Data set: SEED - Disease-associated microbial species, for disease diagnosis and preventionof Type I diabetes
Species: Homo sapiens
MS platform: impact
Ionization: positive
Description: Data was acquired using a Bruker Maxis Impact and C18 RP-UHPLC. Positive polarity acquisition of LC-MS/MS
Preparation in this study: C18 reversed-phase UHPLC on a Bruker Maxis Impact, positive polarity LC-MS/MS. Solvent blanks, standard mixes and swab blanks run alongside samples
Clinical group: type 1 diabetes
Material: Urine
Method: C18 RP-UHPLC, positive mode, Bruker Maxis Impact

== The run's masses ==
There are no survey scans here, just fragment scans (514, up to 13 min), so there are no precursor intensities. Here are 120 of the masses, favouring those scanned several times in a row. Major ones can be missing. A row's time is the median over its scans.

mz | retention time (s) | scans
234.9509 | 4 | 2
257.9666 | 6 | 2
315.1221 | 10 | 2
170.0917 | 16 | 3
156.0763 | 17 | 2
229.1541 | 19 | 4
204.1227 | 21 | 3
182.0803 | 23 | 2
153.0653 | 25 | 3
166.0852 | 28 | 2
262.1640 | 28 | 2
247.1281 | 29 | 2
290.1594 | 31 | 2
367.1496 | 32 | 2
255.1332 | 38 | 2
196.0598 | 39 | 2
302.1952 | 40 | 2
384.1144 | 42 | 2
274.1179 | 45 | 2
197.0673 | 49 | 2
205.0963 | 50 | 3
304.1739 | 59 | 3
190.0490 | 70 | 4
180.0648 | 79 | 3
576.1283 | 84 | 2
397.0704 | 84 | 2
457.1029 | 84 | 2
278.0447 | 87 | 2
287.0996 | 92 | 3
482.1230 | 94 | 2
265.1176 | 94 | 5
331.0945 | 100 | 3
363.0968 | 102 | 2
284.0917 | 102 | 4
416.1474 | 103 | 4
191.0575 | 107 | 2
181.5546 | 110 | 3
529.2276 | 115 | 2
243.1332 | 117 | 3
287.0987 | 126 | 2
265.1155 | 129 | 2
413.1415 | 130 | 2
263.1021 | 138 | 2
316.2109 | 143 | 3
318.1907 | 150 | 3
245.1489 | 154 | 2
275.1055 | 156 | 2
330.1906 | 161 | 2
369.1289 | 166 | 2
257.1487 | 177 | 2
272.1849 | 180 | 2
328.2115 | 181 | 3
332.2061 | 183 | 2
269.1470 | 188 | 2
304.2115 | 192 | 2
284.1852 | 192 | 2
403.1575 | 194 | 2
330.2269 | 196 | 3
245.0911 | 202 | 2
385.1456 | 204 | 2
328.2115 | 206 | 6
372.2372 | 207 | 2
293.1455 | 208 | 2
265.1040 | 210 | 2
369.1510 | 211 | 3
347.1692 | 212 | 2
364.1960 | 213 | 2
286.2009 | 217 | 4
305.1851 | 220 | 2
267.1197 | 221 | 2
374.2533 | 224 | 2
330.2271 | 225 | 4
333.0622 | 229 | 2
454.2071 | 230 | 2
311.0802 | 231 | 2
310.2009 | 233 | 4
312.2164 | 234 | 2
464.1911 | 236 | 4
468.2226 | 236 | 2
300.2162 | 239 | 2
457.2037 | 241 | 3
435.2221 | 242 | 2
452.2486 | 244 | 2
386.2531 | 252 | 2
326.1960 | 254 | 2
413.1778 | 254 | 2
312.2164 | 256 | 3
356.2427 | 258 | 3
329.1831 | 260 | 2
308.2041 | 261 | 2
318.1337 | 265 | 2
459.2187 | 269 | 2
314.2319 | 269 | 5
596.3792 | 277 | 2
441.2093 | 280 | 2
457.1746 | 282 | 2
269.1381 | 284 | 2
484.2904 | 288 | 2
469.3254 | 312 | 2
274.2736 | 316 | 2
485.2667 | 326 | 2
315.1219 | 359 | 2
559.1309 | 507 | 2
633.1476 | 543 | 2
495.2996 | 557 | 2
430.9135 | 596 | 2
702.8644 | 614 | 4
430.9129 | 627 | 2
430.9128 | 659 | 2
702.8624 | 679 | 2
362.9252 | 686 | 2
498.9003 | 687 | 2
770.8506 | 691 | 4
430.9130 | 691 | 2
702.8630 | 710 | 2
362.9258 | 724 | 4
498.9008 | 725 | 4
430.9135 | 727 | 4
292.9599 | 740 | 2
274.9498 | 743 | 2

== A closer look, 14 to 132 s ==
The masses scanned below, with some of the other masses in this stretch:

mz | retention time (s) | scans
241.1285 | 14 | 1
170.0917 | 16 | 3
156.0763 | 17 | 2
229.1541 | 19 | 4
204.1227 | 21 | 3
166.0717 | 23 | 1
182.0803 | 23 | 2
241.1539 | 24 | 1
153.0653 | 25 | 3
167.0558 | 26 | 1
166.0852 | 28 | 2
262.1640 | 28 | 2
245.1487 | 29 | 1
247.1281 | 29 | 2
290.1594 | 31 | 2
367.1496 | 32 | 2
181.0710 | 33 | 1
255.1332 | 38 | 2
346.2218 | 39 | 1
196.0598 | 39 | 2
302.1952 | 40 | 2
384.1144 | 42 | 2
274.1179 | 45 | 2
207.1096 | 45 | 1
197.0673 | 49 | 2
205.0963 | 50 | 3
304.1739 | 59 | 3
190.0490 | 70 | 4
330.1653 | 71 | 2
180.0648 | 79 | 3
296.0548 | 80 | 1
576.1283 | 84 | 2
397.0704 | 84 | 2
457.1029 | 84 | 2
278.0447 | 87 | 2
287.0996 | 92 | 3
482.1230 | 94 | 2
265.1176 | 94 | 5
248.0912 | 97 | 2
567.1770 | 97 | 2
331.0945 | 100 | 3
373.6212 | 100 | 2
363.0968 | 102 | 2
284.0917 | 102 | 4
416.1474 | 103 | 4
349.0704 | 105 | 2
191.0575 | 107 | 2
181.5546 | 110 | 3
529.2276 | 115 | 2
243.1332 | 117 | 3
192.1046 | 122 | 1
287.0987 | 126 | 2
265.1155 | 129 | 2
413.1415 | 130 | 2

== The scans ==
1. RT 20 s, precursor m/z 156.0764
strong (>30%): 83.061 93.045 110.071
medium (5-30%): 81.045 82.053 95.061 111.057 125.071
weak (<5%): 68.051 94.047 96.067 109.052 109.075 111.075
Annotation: C6H9N3O2, seen as [M+H]+. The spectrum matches histidine, NC(Cc1cnc[nH]1)C(=O)O (MSI level 2).
Assigned peaks: 110.071 = C5H8N3+ histidine immonium | 95.061 = C5H7N2+ (CH3NO2 lost) | 93.045 = C5H5N2+ (CH5NO2 lost) | 83.061 = C4H7N2+ (C2H3NO2 lost) | 81.045 = C4H5N2+ (C2H5NO2 lost)

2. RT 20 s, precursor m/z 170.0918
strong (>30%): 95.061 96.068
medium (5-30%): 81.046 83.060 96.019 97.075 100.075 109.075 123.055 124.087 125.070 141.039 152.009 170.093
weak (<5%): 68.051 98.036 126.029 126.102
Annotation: Tentative: 3-methylhistidine (C7H11N3O2, [M+H]+), Cn1cncc1CC(N)C(=O)O, or a close isomer. Alternative with the same formula: 1-Methyl-L-histidine (Cn1cnc(CC(N)C(=O)O)c1).
Assigned peaks: 170.093 = precursor | 126.102 = C6H12N3+ (CO2 lost) | 125.070 = C6H9N2O+ (CH3NO lost) | 109.075 = C6H9N2+ (CH3NO2 lost) | 97.075 = C5H9N2+ (C2H3NO2 lost) | 95.061 = C5H7N2+ (C2H5NO2 lost) | 83.060 = C4H7N2+ (C3H5NO2 lost)

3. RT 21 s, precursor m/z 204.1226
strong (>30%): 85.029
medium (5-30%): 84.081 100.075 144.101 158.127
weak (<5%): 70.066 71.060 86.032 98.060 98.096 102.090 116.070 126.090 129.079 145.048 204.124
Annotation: Composition C9H18NO4+; not identified further. Estimated probability 1.00.
Assigned peaks: 204.124 = precursor | 144.101 = C7H14NO2+ (C2H4O2 lost) | 126.090 = C7H12NO+ (C2H6O3 lost) | 100.075 = C5H10NO+ | 98.060 = C5H8NO+ | 85.029 = C4H5O2+ | 84.081 = C5H10N+

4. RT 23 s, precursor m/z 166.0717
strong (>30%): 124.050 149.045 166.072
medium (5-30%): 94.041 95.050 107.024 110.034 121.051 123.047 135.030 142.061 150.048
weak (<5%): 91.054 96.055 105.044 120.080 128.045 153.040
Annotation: C6H8N5O+; most likely C6H7N5O as [M+H]+. No structure assigned. Estimated probability 0.98.
Assigned peaks: 166.072 = precursor | 149.045 = C6H5N4O+ (NH3 lost) | 135.030 = C5H3N4O+ (CH5N lost) | 124.050 = C5H6N3O+ (CH2N2 lost) | 121.051 = C5H5N4+ (CH3NO lost) | 110.034 = C4H4N3O+ (C2H4N2 lost) | 107.024 = C5H3N2O+ (CH5N3 lost)
Ranked candidates for C6H7N5O [M+H]+: 0.34 7-MeG, Cn1cnc2nc(N)nc(O)c21 | 0.05 1-Methylguanine, Cn1c(N)nc2nc[nH]c2c1=O | 0.61 something else

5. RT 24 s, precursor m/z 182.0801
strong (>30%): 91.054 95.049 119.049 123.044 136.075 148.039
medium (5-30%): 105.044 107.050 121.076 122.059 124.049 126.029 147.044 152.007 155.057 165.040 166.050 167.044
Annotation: C9H11NO3, [M+H]+: Tyrosine or an isomer (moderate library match). NC(Cc1ccc(O)cc1)C(=O)O The spectrum does not separate it from 3-Hydroxyphenylalanine (NC(Cc1cccc(O)c1)C(=O)O).
Assigned peaks: 147.044 = C9H7O2+ (H2O + NH3 lost) | 136.075 = C8H10NO+ (CH2O2 lost) | 123.044 = C7H7O2+ (C2H5NO lost) | 119.049 = C8H7O+ (CH5NO2 lost) | 107.050 = C7H7O+ (C2H5NO2 lost) | 95.049 = C6H7O+ (C3H5NO2 lost) | 91.054 = C7H7+ (C2H5NO3 lost)

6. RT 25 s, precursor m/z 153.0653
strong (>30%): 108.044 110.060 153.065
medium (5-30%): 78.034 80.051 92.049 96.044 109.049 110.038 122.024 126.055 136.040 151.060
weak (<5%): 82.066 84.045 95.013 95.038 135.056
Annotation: C7H8N2O2, [M+H]+: N1-Methyl-2-pyridone-5-carboxamide or an isomer (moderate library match). Cn1cc(C(=N)O)ccc1=O.
Assigned peaks: 136.040 = C7H6NO2+ (NH3 lost) | 122.024 = C6H4NO2+ (CH5N lost) | 110.060 = C6H8NO+ (HNCO lost) | 108.044 = C6H6NO+ (CH3NO lost) | 92.049 = C6H6N+ (CH3NO2 lost) | 84.045 = C4H6NO+ (C3H3NO lost) | 78.034 = C5H4N+ (C2H5NO2 lost)

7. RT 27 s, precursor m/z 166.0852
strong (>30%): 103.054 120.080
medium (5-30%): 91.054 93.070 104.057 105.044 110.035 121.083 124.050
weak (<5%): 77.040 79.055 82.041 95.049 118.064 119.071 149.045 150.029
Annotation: C9H11NO2, seen as [M+H]+; assigned to Phenylalanine, NC(Cc1ccccc1)C(=O)O. Estimated probability 0.97.
Assigned peaks: 120.080 = C8H10N+ phenylalanine immonium | 103.054 = C8H7+ (CH5NO2 lost) | 93.070 = C7H9+ (C2H3NO2 lost) | 91.054 = C7H7+ benzyl/tropylium
Ranked candidates for C9H11NO2 [M+H]+: 0.97 Phenylalanine, NC(Cc1ccccc1)C(=O)O | 0.03 something else

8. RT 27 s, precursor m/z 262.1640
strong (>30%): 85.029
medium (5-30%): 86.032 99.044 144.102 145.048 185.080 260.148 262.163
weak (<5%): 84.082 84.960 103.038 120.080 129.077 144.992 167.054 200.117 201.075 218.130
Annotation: Level 3: CAR 5:0;O | C12H23NO5 | [M+H]+.
Assigned peaks: 262.163 = precursor | 185.080 = C9H13O4+ | 145.048 = C6H9O4+ | 144.102 = C7H14NO2+ | 99.044 = C5H7O2+ | 85.029 = C4H5O2+

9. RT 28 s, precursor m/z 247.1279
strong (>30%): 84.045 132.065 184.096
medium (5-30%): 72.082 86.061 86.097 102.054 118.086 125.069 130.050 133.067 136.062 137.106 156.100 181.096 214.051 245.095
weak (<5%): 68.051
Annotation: C10H19N2O5+; most likely C10H18N2O5 as [M+H]+. No structure assigned. Estimated probability 0.97. Likely class: Carboxylic acids and derivatives.
Assigned peaks: 184.096 = C9H14NO3+ (CH5NO2 lost) | 181.096 = C9H13N2O2+ | 156.100 = C8H14NO2+ (C2H5NO3 lost) | 137.106 = C8H13N2+ | 136.062 = C7H8N2O+• | 132.065 = C5H10NO3+ | 130.050 = C5H8NO3+ | 118.086 = C5H12NO2+ | 86.097 = C5H12N+ | 86.061 = C4H8NO+ | 84.045 = C4H6NO+
Ranked candidates for C10H18N2O5 [M+H]+: 0.23 gamma-glutamylvaline, CC(C)C(NC(=O)CCC(N)C(=O)O)C(=O)O | 0.04 2-amino-5-[[(1S)-1-carboxybutyl]amino]-5-oxopentanoic acid, CCCC(NC(=O)CCC(N)C(=O)O)C(=O)O | 0.73 something else

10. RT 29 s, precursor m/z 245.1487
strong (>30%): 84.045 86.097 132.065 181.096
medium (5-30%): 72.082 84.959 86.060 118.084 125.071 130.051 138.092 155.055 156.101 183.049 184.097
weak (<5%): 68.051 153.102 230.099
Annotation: C11H21N2O4+; most likely C11H20N2O4 as [M+H]+. No structure assigned. Estimated probability 0.97.
Assigned peaks: 184.097 = C9H14NO3+ (C2H7NO lost) | 181.096 = C9H13N2O2+ | 156.101 = C8H14NO2+ (C3H7NO2 lost) | 153.102 = C8H13N2O+ (C3H8O3 lost) | 132.065 = C5H10NO3+ | 130.051 = C8H6N2+• | 125.071 = C6H9N2O+ | 86.097 = C5H12N+ | 86.060 = C4H8NO+ | 84.045 = C4H6NO+
Ranked candidates for C11H20N2O4 [M+H]+: 0.15 isoleucyl-hydroxyproline, CCC(C)C(N)C(=O)N1CC(O)CC1C(=O)O | 0.11 CC(C)CC(N)C(=O)N1CC(O)CC1C(=O)O | 0.74 something else

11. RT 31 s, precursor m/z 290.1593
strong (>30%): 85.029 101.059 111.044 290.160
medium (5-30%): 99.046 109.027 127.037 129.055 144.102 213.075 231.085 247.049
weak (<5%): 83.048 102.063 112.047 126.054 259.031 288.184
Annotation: acylcarnitine; CAR 6:1;O2; C13H23NO6; [M+H]+.
Assigned peaks: 290.160 = precursor | 231.085 = C10H15O6+ (C3H9N lost) | 213.075 = C10H13O5+ | 144.102 = C7H14NO2+ | 126.054 = C6H8NO2+ | 111.044 = C6H7O2+ | 109.027 = C6H5O2+ | 101.059 = C5H9O2+ | 85.029 = C4H5O2+ | 83.048 = C5H7O+

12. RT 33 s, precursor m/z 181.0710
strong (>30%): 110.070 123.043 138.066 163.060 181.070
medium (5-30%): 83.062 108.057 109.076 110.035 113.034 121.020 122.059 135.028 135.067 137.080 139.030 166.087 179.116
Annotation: Formula C7H8N4O2, ion [M+H]+. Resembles Theobromine (Cn1cnc2c1c(=O)[nH]c(=O)n2C) but not peak for peak; possibly an isomer.
Assigned peaks: 181.070 = precursor | 163.060 = C7H7N4O+ (H2O lost) | 138.066 = C6H8N3O+ (HNCO lost) | 113.034 = C4H5N2O2+ (C3H4N2 lost) | 110.070 = C5H8N3+ (C2HNO2 lost)

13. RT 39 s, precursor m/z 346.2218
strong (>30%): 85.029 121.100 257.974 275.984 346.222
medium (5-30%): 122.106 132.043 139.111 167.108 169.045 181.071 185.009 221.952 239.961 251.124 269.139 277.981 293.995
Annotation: Level 3: CAR 10:1;O2 | C17H31NO6 | [M+H]+.
Assigned peaks: 346.222 = precursor | 139.111 = C9H15O+ | 132.043 = C8H6NO+ | 121.100 = C9H13+ | 85.029 = C4H5O2+

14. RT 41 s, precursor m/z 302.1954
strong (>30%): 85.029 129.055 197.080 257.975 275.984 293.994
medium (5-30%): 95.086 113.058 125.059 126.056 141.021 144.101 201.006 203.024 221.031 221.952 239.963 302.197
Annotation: [M+H]+ of CAR 8:1;O, C15H27NO5 (rule-based lipid annotation).
Assigned peaks: 302.197 = precursor | 144.101 = C7H14NO2+ | 129.055 = C6H9O3+ | 125.059 = C7H9O2+ | 95.086 = C7H11+ | 85.029 = C4H5O2+

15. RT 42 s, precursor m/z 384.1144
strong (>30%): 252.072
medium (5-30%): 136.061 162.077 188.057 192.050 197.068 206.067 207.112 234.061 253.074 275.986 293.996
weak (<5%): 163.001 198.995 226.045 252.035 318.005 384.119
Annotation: Formula C14H17N5O8, ion [M+H]+. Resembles S-N6-succinyladenosine (O=C(O)CC(Nc1ncnc2c1ncn2C1OC(CO)C(O)C1O)C(=O)O) but not peak for peak; possibly an isomer.
Assigned peaks: 252.072 = C9H10N5O4+ | 206.067 = C8H8N5O2+ | 188.057 = C8H6N5O+ | 162.077 = C7H8N5+

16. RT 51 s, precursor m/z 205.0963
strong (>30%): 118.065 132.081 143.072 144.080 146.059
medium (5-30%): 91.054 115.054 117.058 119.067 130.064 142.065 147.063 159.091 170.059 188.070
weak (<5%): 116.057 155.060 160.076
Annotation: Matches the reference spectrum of Tryptophan. Formula C11H12N2O2, ion [M+H]+, structure NC(Cc1c[nH]c2ccccc12)C(=O)O.
Assigned peaks: 188.070 = C11H10NO2+ (NH3 lost) | 170.059 = C11H8NO+ (H2O + NH3 lost) | 159.091 = C10H11N2+ tryptophan immonium | 146.059 = C9H8NO+ (C2H5NO lost) | 144.080 = C10H10N+ (CH3NO2 lost) | 143.072 = C10H9N+• | 142.065 = C10H8N+ (CH5NO2 lost) | 132.081 = C9H10N+ (C2H3NO2 lost) | 130.064 = C9H8N+ indolylmethyl (quinolinium) | 118.065 = C8H8N+ (C3H5NO2 lost) | 117.058 = C8H7N+• | 115.054 = C9H7+ (C2H6N2O2 lost) | 91.054 = C7H7+

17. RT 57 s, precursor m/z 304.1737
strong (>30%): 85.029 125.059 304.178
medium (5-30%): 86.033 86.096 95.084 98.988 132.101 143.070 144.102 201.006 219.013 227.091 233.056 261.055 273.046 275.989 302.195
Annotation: Level 3: CAR 7:1;O2 | C14H25NO6 | [M+H]+.
Assigned peaks: 304.178 = precursor | 227.091 = C11H15O5+ | 144.102 = C7H14NO2+ | 143.070 = C7H11O3+ | 132.101 = C6H14NO2+ | 125.059 = C7H9O2+ | 86.096 = C5H12N+ | 85.029 = C4H5O2+

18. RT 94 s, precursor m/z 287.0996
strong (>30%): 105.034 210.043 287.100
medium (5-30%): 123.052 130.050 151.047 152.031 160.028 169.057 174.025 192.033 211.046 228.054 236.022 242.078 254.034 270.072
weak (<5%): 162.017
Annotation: C13H16N2O4, seen as [M+Na]+; assigned to Phenylacetylglutamine, NC(=O)CCC(NC(=O)Cc1ccccc1)C(=O)O. Estimated probability 0.92.
Assigned peaks: 287.100 = precursor | 270.072 = C13H13NNaO4+ (NH3 lost) | 242.078 = C12H13NNaO3+ (CH3NO lost) | 169.057 = C5H10N2NaO3+ | 152.031 = C5H7NNaO3+ | 151.047 = C5H8N2NaO2+ | 130.050 = C5H8NO3+ | 123.052 = C4H8N2NaO+ | 105.034 = C7H5O+
Ranked candidates for C13H16N2O4 [M+Na]+: 0.92 Phenylacetylglutamine, NC(=O)CCC(NC(=O)Cc1ccccc1)C(=O)O | 0.08 something else

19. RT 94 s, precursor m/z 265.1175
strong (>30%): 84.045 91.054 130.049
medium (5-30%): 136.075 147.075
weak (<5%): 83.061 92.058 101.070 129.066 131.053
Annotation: Appears at about the same time as scan 18, and together they fit one molecule, C13H16N2O4, as [M+Na]+ there and [M+H]+ here. [M+H]+ of Phenylacetylglutamine (C13H16N2O4); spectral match. NC(=O)CCC(NC(=O)Cc1ccccc1)C(=O)O.
Assigned peaks: 147.075 = C5H11N2O3+ | 136.075 = C8H10NO+ | 130.049 = C5H8NO3+ | 129.066 = C5H9N2O2+ | 101.070 = C4H9N2O+ | 91.054 = C7H7+ benzyl/tropylium | 84.045 = C4H6NO+

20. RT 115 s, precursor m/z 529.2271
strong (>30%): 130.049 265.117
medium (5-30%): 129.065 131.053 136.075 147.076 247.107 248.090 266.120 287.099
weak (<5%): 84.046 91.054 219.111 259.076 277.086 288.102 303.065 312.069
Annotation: Composition C26H33N4O8+; not identified further. Estimated probability 1.00.
Assigned peaks: 287.099 = C12H17NO7+• | 277.086 = C18H13O3+ | 265.117 = C13H17N2O4+ | 248.090 = C13H14NO4+ | 247.107 = C13H15N2O3+ | 147.076 = C5H11N2O3+ | 136.075 = C8H10NO+ | 130.049 = C5H8NO3+ | 129.065 = C5H9N2O2+ | 91.054 = C7H7+

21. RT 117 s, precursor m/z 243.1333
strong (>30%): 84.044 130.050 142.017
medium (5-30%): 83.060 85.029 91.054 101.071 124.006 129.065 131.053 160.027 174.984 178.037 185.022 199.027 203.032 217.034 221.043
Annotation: Tentative composition C11H19N2O4+. A better scan would help confirm this. Estimated probability 0.73.
Assigned peaks: 130.050 = C5H8NO3+ | 129.065 = C5H9N2O2+ | 101.071 = C4H9N2O+ | 91.054 = C7H7+ | 84.044 = C4H6NO+ | 83.060 = C4H7N2+

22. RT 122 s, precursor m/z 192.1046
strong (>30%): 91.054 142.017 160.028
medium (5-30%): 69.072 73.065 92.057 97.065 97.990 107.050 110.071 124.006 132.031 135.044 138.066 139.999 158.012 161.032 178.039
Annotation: Composition C8H18NO2S+; not identified further. A better scan would help confirm this. Much of the strong signal is not assigned to this ion.

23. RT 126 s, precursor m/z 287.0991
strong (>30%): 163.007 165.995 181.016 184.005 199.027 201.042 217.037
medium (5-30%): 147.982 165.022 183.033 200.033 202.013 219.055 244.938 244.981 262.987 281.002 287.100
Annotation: Likely calcium adduct ion: CaC7H20N4O4Na+. Estimated probability 0.55.

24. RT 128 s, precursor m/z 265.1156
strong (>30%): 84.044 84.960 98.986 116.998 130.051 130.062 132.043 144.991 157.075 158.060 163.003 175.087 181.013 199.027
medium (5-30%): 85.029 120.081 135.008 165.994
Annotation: Likely Phenylacetylglutamine, NC(=O)CCC(NC(=O)Cc1ccccc1)C(=O)O (C13H16N2O4, [M+H]+).

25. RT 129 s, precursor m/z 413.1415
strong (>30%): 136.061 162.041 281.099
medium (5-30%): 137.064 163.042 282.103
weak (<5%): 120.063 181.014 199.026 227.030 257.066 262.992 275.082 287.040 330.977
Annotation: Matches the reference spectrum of N6-Threonylcarbamoyladenosine. Formula C15H20N6O8, ion [M+H]+, structure N(C(=O)Nc1ncnc2c1ncn2C1OC(CO)C(O)C1O)C(C(=O)O)C(C)O.
Assigned peaks: 281.099 = C10H13N6O4+ | 162.041 = C6H4N5O+

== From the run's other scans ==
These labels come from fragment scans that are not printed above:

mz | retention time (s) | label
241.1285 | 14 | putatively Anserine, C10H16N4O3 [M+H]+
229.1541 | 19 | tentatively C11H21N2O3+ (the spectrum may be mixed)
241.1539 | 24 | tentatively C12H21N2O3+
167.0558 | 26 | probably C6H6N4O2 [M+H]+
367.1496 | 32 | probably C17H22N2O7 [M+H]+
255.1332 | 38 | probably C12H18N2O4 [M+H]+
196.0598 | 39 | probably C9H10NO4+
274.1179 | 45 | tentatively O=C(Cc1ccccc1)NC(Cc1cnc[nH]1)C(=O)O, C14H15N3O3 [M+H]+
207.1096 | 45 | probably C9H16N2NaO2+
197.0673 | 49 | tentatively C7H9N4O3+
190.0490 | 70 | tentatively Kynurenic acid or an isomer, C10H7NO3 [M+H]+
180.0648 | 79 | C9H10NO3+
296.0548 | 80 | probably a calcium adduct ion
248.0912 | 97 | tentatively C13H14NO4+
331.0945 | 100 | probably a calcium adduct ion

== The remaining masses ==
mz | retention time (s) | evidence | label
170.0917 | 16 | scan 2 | tentatively 3-methylhistidine or an isomer, C7H11N3O2 [M+H]+
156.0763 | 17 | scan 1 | putatively histidine, C6H9N3O2 [M+H]+
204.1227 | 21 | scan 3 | C9H18NO4+
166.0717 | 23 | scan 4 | probably C6H7N5O [M+H]+
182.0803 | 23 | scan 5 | tentatively Tyrosine or an isomer, C9H11NO3 [M+H]+
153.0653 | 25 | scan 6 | tentatively N1-Methyl-2-pyridone-5-carboxamide or an isomer, C7H8N2O2 [M+H]+
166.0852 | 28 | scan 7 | Phenylalanine, C9H11NO2 [M+H]+
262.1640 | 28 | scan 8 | CAR 5:0;O, C12H23NO5 [M+H]+
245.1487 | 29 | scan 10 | probably C11H20N2O4 [M+H]+
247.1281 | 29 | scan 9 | probably C10H18N2O5 [M+H]+
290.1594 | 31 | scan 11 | CAR 6:1;O2, C13H23NO6 [M+H]+
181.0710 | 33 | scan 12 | tentatively Theobromine or an isomer, C7H8N4O2 [M+H]+
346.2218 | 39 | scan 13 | CAR 10:1;O2, C17H31NO6 [M+H]+
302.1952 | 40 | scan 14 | CAR 8:1;O, C15H27NO5 [M+H]+
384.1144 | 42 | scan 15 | tentatively S-N6-succinyladenosine or an isomer, C14H17N5O8 [M+H]+
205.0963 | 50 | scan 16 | putatively Tryptophan, C11H12N2O2 [M+H]+
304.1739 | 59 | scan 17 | CAR 7:1;O2, C14H25NO6 [M+H]+
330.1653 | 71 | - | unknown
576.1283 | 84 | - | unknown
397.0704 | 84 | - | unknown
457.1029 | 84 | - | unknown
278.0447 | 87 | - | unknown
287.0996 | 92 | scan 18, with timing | probably [M+Na]+ of the molecule that gives 265.1176 (putatively Phenylacetylglutamine)
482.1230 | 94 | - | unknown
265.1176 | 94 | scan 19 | putatively Phenylacetylglutamine, C13H16N2O4 [M+H]+
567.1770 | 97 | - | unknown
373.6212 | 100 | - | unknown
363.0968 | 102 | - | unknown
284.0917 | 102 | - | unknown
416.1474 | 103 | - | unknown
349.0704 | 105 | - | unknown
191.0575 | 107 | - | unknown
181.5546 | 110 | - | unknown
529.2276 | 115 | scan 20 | C26H33N4O8+
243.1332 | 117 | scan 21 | tentatively C11H19N2O4+
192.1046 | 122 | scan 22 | probably C8H18NO2S+ (the spectrum may be mixed)
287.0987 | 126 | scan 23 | probably a calcium adduct ion
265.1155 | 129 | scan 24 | likely Phenylacetylglutamine, C13H16N2O4 [M+H]+
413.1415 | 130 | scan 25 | putatively N6-Threonylcarbamoyladenosine, C15H20N6O8 [M+H]+

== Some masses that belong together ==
- At 94 s, 2 masses probably come from one molecule, putatively Phenylacetylglutamine (C13H16N2O4): 265.1176 [M+H]+ and 287.0996 [M+Na]+.